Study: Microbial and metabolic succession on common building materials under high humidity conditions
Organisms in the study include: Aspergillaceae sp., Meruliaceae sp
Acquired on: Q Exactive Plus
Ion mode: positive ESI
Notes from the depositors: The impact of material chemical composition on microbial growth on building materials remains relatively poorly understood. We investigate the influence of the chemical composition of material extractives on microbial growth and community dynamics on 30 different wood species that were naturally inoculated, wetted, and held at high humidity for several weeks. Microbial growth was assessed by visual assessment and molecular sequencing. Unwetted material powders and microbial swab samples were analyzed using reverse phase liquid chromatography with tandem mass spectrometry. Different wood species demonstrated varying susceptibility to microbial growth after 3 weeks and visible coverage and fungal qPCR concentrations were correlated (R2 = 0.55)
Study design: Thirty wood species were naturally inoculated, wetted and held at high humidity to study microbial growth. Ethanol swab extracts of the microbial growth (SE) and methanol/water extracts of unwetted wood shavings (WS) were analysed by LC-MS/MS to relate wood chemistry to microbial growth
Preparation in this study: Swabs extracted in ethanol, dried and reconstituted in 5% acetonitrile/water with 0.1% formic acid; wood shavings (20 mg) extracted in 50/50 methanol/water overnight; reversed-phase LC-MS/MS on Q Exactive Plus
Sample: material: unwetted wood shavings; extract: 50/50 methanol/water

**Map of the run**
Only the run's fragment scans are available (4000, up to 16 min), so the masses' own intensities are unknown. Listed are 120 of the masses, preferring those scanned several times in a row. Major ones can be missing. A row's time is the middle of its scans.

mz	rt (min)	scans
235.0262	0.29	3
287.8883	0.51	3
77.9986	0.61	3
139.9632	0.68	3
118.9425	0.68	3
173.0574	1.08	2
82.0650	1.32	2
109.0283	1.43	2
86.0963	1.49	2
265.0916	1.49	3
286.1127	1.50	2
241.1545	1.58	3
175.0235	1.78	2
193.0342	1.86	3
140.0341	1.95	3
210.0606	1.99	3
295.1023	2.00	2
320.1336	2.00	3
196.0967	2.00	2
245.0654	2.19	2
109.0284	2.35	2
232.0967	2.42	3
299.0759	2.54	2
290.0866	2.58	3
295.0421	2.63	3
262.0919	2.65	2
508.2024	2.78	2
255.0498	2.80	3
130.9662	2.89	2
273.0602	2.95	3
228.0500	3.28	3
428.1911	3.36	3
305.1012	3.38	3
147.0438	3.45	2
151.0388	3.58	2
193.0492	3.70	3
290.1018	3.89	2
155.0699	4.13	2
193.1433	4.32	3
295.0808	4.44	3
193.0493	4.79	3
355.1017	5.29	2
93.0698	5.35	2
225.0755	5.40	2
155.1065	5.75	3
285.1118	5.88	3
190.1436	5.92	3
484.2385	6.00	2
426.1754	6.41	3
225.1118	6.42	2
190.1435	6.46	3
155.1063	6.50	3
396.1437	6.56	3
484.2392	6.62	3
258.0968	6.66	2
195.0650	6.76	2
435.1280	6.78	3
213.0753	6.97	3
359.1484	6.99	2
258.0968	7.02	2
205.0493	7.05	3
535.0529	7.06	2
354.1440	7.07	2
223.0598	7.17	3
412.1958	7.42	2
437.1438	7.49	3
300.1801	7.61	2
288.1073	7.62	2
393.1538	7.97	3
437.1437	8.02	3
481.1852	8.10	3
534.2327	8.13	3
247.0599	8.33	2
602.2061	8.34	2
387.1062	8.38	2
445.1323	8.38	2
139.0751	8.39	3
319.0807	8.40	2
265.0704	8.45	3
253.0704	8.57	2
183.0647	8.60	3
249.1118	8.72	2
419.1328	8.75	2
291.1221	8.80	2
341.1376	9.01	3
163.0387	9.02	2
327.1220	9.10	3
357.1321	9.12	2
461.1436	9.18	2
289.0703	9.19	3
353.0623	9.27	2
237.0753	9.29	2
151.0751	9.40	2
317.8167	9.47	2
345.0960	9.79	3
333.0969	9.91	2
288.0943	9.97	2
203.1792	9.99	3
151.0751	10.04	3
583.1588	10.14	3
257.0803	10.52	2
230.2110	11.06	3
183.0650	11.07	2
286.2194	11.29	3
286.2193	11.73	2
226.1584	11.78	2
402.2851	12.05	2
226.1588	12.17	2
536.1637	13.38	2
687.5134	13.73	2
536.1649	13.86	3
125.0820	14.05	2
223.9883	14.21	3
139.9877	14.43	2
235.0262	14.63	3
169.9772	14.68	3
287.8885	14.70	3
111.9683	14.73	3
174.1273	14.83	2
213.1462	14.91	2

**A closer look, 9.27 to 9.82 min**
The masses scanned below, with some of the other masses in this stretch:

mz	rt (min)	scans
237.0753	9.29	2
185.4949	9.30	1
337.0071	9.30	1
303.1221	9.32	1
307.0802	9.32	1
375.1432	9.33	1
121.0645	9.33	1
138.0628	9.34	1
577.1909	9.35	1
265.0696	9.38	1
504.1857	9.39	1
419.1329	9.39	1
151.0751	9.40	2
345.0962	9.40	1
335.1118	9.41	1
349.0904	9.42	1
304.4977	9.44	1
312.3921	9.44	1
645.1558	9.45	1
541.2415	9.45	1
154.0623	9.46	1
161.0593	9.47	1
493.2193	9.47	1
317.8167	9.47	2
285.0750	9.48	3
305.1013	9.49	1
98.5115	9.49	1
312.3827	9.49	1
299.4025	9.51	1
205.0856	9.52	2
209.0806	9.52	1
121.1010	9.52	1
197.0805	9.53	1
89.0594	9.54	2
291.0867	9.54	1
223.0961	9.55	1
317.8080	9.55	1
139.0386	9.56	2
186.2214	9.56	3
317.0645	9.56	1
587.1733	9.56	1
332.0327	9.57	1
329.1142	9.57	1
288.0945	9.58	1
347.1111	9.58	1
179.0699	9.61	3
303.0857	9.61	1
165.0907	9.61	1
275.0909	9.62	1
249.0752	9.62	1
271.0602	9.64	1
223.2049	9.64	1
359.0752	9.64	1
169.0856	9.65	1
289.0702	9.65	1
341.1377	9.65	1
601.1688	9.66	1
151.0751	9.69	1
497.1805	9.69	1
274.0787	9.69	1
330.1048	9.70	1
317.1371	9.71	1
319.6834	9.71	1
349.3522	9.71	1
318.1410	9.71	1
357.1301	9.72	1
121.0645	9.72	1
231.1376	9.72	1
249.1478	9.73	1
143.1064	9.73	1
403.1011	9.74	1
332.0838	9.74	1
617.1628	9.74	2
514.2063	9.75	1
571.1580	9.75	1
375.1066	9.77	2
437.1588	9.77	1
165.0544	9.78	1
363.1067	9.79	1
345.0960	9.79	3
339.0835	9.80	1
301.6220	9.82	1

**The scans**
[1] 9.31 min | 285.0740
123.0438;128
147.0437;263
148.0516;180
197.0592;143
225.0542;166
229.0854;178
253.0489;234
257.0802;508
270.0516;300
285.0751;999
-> Likely formula C16H12O5 ([M+H]+, ion C16H13O5+).
Assigned peaks: 285.0751 precursor; 270.0516 C15H10O5+•; 257.0802 C15H13O4+; 253.0489 C15H9O4+; 229.0854 C14H13O3+; 225.0542 C14H9O3+; 197.0592 C13H9O2+; 148.0516 C9H8O2+•; 147.0437 C9H7O2+; 123.0438 C7H7O2+

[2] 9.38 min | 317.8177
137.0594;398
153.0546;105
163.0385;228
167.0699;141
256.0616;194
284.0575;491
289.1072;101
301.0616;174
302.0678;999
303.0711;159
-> No confident match or formula.

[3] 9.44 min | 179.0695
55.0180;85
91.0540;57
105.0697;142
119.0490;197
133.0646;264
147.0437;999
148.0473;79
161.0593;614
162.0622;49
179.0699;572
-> Neutral formula C10H10O3 ([M+H]+); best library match Coniferyl aldehyde, SMILES COc1cc(C=CC=O)ccc1O.
Assigned peaks: 179.0699 precursor; 161.0593 C10H9O2+; 147.0437 C9H7O2+ coumaroyl acylium; 133.0646 C9H9O+; 119.0490 C8H7O+; 105.0697 C8H9+; 91.0540 C7H7+ benzyl/tropylium; 55.0180 C3H3O+

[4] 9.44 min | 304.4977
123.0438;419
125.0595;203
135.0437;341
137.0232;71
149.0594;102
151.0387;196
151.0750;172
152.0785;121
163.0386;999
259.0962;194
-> Not annotated.

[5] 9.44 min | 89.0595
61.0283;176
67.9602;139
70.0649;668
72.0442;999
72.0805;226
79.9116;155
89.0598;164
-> Mass differences fit C2H4 to 61.0283. Small ions: 61.0283 C2H5O2+.

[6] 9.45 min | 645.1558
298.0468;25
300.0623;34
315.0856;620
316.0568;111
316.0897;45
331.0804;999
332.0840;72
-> Formula candidates: C29H29N2O15+ 0.48.

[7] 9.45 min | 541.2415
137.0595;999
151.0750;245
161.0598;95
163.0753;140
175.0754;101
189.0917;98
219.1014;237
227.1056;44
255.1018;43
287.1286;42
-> Ion formula C30H37O9+; adduct and structure open.
Assigned peaks: 287.1286 C17H19O4+; 255.1018 C16H15O3+; 227.1056 C15H15O2+; 219.1014 C13H15O3+; 189.0917 C12H13O2+; 175.0754 C11H11O2+; 163.0753 C10H11O2+; 161.0598 C10H9O2+; 151.0750 C9H11O2+; 137.0595 C8H9O2+

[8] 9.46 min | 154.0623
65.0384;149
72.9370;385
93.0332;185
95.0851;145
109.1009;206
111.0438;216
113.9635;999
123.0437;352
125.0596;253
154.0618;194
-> Small ions: 125.0596 C7H9O2+, 111.0438 C6H7O2+, 65.0384 C5H5+.

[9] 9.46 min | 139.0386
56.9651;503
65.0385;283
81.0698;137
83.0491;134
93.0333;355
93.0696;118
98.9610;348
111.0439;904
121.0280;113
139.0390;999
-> Tentatively 3,4-Dihydroxybenzaldehyde, O=Cc1ccc(O)c(O)c1 (C7H6O3, [M+H]+).
Ranked candidates for C7H6O3 [M+H]+: 3,4-Dihydroxybenzaldehyde, O=Cc1ccc(O)c(O)c1 (0.59); 2,3-Dihydroxybenzaldehyde, O=Cc1cccc(O)c1O (0.06); 2,5-Dihydroxybenzaldehyde, O=Cc1cc(O)ccc1O (0.04); none of these (0.31)
Assigned peaks: 139.0390 precursor; 121.0280 C7H5O2+; 111.0439 C6H7O2+; 93.0333 C6H5O+; 83.0491 C5H7O+; 65.0385 C5H5+

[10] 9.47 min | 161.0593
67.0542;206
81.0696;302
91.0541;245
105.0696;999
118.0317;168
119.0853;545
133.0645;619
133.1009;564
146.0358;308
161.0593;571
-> Ion formula C10H9O2+; adduct and structure open.
Ranked candidates: 2-Methoxycinnamic acid, COc1ccccc1C=CC(=O)O as [M+H-H2O]+ (0.17); 6-Methylcoumarin, Cc1ccc2oc(=O)ccc2c1 as [M+H]+ (0.03); none of these (0.80)
Assigned peaks: 161.0593 precursor; 146.0358 C9H6O2+•; 133.0645 C9H9O+; 105.0696 C8H9+; 91.0541 C7H7+

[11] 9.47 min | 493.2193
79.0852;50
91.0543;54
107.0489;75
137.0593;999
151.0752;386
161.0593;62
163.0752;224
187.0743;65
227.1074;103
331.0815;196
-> Small ions: 107.0489 C7H7O+, 91.0543 C7H7+. Formula candidates: C27H34NaO7+ 0.45.

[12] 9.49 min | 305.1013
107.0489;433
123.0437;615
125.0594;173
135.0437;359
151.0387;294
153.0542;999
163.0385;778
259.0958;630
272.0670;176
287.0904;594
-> Ion formula C16H17O6+; adduct and structure open.
Assigned peaks: 287.0904 C16H15O5+; 272.0670 C15H12O5+•; 259.0958 C15H15O4+; 163.0385 C9H7O3+; 153.0542 C8H9O3+; 151.0387 C8H7O3+; 135.0437 C8H7O2+; 125.0594 C7H9O2+; 123.0437 C7H7O2+; 107.0489 C7H7O+

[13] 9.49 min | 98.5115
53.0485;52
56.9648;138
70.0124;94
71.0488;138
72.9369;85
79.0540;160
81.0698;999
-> No annotation.

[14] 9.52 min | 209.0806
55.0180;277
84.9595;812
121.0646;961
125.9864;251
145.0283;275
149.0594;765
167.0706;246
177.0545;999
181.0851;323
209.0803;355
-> Ion formula C11H13O4+; adduct and structure open.
Ranked candidates for C11H12O4 [M+H]+: Sinapaldehyde, COc1cc(C=CC=O)cc(OC)c1O (0.19); Methyl ferulate, COC(=O)C=Cc1ccc(O)c(OC)c1 (0.06); none of these (0.75)
Assigned peaks: 209.0803 precursor; 181.0851 C10H13O3+; 177.0545 C10H9O3+; 167.0706 C9H11O3+; 149.0594 C9H9O2+; 145.0283 C9H5O2+; 121.0646 C8H9O+; 55.0180 C3H3O+

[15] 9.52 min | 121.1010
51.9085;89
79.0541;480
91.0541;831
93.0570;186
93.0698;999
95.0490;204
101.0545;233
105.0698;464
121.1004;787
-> Ion formula C9H13+; adduct and structure open.
Assigned peaks: 121.1004 precursor; 105.0698 C8H9+; 93.0698 C7H9+; 91.0541 C7H7+; 79.0541 C6H7+

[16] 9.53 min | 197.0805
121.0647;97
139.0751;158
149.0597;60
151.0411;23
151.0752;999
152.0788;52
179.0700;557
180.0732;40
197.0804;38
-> Tentatively Xanthoxylin, COc1cc(O)c(C(C)=O)c(OC)c1 (C10H12O4, [M+H]+). Class: Organooxygen compounds.
Ranked candidates for C10H12O4 [M+H]+: Xanthoxylin, COc1cc(O)c(C(C)=O)c(OC)c1 (0.63); Ebracteolata cpd B, COc1cc(O)c(C)c(O)c1C(C)=O (0.05); COc1cc(O)c(C(C)=O)c(O)c1C (0.05); 2',6'-Dimethoxy-4'-hydroxyacetophenone, COc1cc(O)cc(OC)c1C(C)=O (0.03); none of these (0.24)
Assigned peaks: 197.0804 precursor; 179.0700 C10H11O3+; 151.0752 C9H11O2+; 149.0597 C9H9O2+; 139.0751 C8H11O2+; 121.0647 C8H9O+

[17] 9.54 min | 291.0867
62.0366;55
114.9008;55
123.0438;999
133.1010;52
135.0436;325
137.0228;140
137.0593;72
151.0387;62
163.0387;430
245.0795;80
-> Likely formula C15H14O6 ([M+H]+, ion C15H15O6+).
Ranked candidates for C15H14O6 [M+H]+: 3,4,2',4',alpha-Pentahydroxydihydrochalcone, O=C(c1ccc(O)cc1O)C(O)Cc1ccc(O)c(O)c1 (0.21); none of these (0.79)
Assigned peaks: 245.0795 C14H13O4+; 163.0387 C9H7O3+; 151.0387 C8H7O3+; 137.0593 C8H9O2+; 137.0228 C7H5O3+; 135.0436 C8H7O2+; 123.0438 C7H7O2+

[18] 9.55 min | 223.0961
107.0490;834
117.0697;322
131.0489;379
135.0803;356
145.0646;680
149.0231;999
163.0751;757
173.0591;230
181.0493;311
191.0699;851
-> Ion formula C12H15O4+; adduct and structure open.
Assigned peaks: 191.0699 C11H11O3+; 181.0493 C9H9O4+; 173.0591 C11H9O2+; 163.0751 C10H11O2+; 149.0231 C8H5O3+; 145.0646 C10H9O+; 135.0803 C9H11O+; 131.0489 C9H7O+; 117.0697 C9H9+; 107.0490 C7H7O+

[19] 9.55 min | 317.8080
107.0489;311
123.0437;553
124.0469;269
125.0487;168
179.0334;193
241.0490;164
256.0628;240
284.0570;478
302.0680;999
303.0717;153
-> Small ions: 107.0489 C7H7O+.

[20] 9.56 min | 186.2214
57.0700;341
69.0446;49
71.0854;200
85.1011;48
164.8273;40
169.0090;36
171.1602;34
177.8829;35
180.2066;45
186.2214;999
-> Ion formula C12H28N+; adduct and structure open. Class: Organonitrogen compounds.
Assigned peaks: 186.2214 precursor; 85.1011 C6H13+; 71.0854 C5H11+; 57.0700 C4H9+

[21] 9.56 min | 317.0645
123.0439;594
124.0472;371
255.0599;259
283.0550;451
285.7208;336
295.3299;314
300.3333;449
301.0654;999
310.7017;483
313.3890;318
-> Ion formula C16H13O7+; adduct and structure open. This scan alone may not settle the call.

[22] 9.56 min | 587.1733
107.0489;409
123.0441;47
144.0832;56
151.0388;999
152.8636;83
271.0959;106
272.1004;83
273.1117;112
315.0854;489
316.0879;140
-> Tentative composition C27H32NaO13+. Another ion of the same compound would help confirm this.
Assigned peaks: 315.0854 C17H15O6+; 273.1117 C16H17O4+; 271.0959 C16H15O4+; 151.0388 C8H7O3+; 123.0441 C7H7O2+; 107.0489 C7H7O+

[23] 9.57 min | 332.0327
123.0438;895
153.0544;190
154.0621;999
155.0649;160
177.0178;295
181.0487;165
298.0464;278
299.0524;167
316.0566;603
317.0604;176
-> Small ions: 123.0438 C7H7O2+.

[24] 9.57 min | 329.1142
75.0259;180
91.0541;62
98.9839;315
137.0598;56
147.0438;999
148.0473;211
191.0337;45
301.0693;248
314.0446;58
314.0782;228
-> Small ions: 91.0541 C7H7+. Formula candidates: C15H22O6P+ 0.26; C12H22N2NaO5S+ 0.09.

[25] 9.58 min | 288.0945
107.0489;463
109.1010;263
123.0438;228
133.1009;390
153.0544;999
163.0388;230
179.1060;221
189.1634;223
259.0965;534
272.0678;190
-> Small ions: 153.0544 C8H9O3+, 123.0438 C7H7O2+, 109.1010 C8H13+, 107.0489 C7H7O+.

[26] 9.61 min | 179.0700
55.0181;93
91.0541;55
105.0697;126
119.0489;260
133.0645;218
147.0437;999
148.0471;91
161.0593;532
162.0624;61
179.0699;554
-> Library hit: Coniferyl aldehyde; C10H10O3; [M+H]+; O=CC=Cc1ccc(O)c(OC)c1.
Assigned peaks: 179.0699 precursor; 161.0593 C10H9O2+; 147.0437 C9H7O2+ coumaroyl acylium; 133.0645 C9H9O+; 119.0489 C8H7O+; 105.0697 C8H9+; 91.0541 C7H7+ benzyl/tropylium; 55.0181 C3H3O+

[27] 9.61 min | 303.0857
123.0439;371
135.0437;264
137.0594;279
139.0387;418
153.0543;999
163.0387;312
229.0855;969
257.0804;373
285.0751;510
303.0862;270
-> Likely formula C16H14O6 ([M+H]+, ion C16H15O6+).
Assigned peaks: 303.0862 precursor; 285.0751 C16H13O5+; 257.0804 C15H13O4+; 229.0855 C14H13O3+; 163.0387 C9H7O3+; 153.0543 C8H9O3+; 139.0387 C7H7O3+; 137.0594 C8H9O2+; 135.0437 C8H7O2+; 123.0439 C7H7O2+

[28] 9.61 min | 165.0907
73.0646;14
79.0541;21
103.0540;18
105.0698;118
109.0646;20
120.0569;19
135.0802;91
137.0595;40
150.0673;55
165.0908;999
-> Ion formula C10H13O2+; adduct and structure open.
Assigned peaks: 165.0908 precursor; 150.0673 C9H10O2+•; 137.0595 C8H9O2+; 135.0802 C9H11O+; 120.0569 C8H8O+•; 109.0646 C7H9O+; 105.0698 C8H9+; 103.0540 C8H7+; 79.0541 C6H7+; 73.0646 C4H9O+

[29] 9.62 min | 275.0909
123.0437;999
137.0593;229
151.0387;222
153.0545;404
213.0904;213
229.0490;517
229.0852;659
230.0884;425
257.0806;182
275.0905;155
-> Ion formula C15H15O5+; adduct and structure open. Class: Stilbenes.
Assigned peaks: 275.0905 precursor; 257.0806 C15H13O4+; 229.0852 C14H13O3+; 229.0490 C13H9O4+; 213.0904 C14H13O2+; 153.0545 C8H9O3+; 151.0387 C8H7O3+; 137.0593 C8H9O2+; 123.0437 C7H7O2+

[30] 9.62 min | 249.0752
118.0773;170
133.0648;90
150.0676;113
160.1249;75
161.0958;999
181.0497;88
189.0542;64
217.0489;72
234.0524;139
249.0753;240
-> Likely formula C13H12O5 ([M+H]+, ion C13H13O5+).
Assigned peaks: 249.0753 precursor; 234.0524 C12H10O5+•; 217.0489 C12H9O4+; 189.0542 C11H9O3+; 181.0497 C9H9O4+; 161.0958 C11H13O+; 150.0676 C9H10O2+•; 133.0648 C9H9O+; 118.0773 C9H10+•

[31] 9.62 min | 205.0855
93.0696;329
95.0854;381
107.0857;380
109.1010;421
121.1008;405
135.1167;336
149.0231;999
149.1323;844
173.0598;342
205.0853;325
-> Ion formula C12H13O3+; adduct and structure open. Class: Benzene and substituted derivatives.
Assigned peaks: 205.0853 precursor; 173.0598 C11H9O2+; 149.0231 C8H5O3+; 121.1008 C9H13+; 107.0857 C8H11+; 93.0696 C7H9+

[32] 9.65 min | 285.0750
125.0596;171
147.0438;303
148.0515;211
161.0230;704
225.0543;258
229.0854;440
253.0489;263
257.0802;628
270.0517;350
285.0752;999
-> Ion formula C16H13O5+; adduct and structure open.
Assigned peaks: 285.0752 precursor; 270.0517 C15H10O5+•; 257.0802 C15H13O4+; 253.0489 C15H9O4+; 229.0854 C14H13O3+; 225.0543 C14H9O3+; 161.0230 C9H5O3+; 148.0515 C9H8O2+•; 147.0438 C9H7O2+

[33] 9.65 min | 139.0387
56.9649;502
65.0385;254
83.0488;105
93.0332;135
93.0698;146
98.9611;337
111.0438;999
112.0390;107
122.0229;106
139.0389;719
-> Tentatively 3,4-Dihydroxybenzaldehyde, O=Cc1ccc(O)c(O)c1 (C7H6O3, [M+H]+).
Ranked candidates for C7H6O3 [M+H]+: 3,4-Dihydroxybenzaldehyde, O=Cc1ccc(O)c(O)c1 (0.58); 2,3-Dihydroxybenzaldehyde, O=Cc1cccc(O)c1O (0.06); 2,5-Dihydroxybenzaldehyde, O=Cc1cc(O)ccc1O (0.04); none of these (0.32)
Assigned peaks: 139.0389 precursor; 111.0438 C6H7O2+; 93.0332 C6H5O+; 83.0488 C5H7O+; 65.0385 C5H5+

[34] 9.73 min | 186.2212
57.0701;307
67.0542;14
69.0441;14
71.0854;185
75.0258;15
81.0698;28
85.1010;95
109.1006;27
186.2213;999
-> Ion formula C12H28N+; adduct and structure open. Class: Organonitrogen compounds.
Assigned peaks: 186.2213 precursor; 85.1010 C6H13+; 71.0854 C5H11+; 57.0701 C4H9+

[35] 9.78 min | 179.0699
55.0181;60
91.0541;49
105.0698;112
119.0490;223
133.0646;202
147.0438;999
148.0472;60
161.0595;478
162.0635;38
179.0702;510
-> Neutral formula C10H10O3 ([M+H]+); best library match Coniferyl aldehyde, SMILES COc1cc(C=CC=O)ccc1O.
Assigned peaks: 179.0702 precursor; 161.0595 C10H9O2+; 147.0438 C9H7O2+ coumaroyl acylium; 133.0646 C9H9O+; 119.0490 C8H7O+; 105.0698 C8H9+; 91.0541 C7H7+ benzyl/tropylium; 55.0181 C3H3O+

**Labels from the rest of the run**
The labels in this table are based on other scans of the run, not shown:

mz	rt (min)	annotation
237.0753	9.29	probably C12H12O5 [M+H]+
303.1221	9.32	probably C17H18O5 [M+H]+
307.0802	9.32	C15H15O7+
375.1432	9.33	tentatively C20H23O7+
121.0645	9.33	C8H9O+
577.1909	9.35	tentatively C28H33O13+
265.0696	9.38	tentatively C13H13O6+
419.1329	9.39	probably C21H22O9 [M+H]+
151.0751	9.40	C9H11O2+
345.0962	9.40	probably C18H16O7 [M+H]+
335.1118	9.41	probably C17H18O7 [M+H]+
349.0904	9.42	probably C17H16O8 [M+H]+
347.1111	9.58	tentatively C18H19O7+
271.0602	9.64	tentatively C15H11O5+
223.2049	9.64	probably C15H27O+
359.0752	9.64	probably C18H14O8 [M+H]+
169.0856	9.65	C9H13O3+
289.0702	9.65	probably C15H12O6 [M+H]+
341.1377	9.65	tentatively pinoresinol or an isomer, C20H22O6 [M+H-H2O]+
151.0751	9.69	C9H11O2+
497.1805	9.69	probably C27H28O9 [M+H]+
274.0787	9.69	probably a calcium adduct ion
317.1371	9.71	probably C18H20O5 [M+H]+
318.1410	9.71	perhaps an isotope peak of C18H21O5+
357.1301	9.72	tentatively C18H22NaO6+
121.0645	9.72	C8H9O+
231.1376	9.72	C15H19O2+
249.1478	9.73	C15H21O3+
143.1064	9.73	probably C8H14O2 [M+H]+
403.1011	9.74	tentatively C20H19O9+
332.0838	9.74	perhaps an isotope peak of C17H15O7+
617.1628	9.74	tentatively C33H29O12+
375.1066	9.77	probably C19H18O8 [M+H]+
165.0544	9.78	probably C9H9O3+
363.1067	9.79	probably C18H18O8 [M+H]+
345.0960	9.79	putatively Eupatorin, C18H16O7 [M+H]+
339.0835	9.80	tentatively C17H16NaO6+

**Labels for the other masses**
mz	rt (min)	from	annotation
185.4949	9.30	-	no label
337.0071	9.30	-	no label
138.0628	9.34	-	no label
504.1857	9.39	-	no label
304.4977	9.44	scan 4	no label
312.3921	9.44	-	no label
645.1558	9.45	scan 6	no label
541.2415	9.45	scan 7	C30H37O9+
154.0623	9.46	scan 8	no label
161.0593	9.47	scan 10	C10H9O2+
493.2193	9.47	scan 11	no label
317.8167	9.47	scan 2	no label
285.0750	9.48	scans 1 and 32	probably C16H12O5 [M+H]+
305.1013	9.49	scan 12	C16H17O6+
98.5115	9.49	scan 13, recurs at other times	no label (perhaps background, or a peak's tail)
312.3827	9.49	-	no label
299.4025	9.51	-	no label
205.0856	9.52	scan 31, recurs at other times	C12H13O3+ (perhaps background, or a peak's tail)
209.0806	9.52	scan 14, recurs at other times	C11H13O4+ (perhaps background, or a peak's tail)
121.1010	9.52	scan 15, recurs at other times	C9H13+ (perhaps background, or a peak's tail)
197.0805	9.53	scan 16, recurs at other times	tentatively Xanthoxylin, C10H12O4 [M+H]+ (perhaps background, or a peak's tail)
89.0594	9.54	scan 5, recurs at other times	no label (perhaps background, or a peak's tail)
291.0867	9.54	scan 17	probably C15H14O6 [M+H]+
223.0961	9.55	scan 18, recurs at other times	C12H15O4+ (perhaps background, or a peak's tail)
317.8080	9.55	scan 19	no label
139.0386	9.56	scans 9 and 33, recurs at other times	tentatively 3,4-Dihydroxybenzaldehyde, C7H6O3 [M+H]+ (perhaps background, or a peak's tail)
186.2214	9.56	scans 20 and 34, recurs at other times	C12H28N+ (perhaps background, or a peak's tail)
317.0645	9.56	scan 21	probably C16H13O7+
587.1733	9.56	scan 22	tentatively C27H32NaO13+
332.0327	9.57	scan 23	no label
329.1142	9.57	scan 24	no label
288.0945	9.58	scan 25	no label
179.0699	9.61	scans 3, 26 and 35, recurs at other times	putatively Coniferyl aldehyde, C10H10O3 [M+H]+ (perhaps background, or a peak's tail)
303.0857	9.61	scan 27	probably C16H14O6 [M+H]+
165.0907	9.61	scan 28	C10H13O2+
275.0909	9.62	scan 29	C15H15O5+
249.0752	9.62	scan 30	probably C13H12O5 [M+H]+
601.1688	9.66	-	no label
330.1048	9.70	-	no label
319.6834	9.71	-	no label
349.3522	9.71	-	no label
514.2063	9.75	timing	probably [M+NH4]+ of the molecule that gives 497.1805 (C27H28O9)
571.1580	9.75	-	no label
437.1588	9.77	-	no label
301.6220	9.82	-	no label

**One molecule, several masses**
- At 9.69 min, 2 masses probably come from one molecule, C27H28O9: 497.1805 [M+H]+ and 514.2063 [M+NH4]+.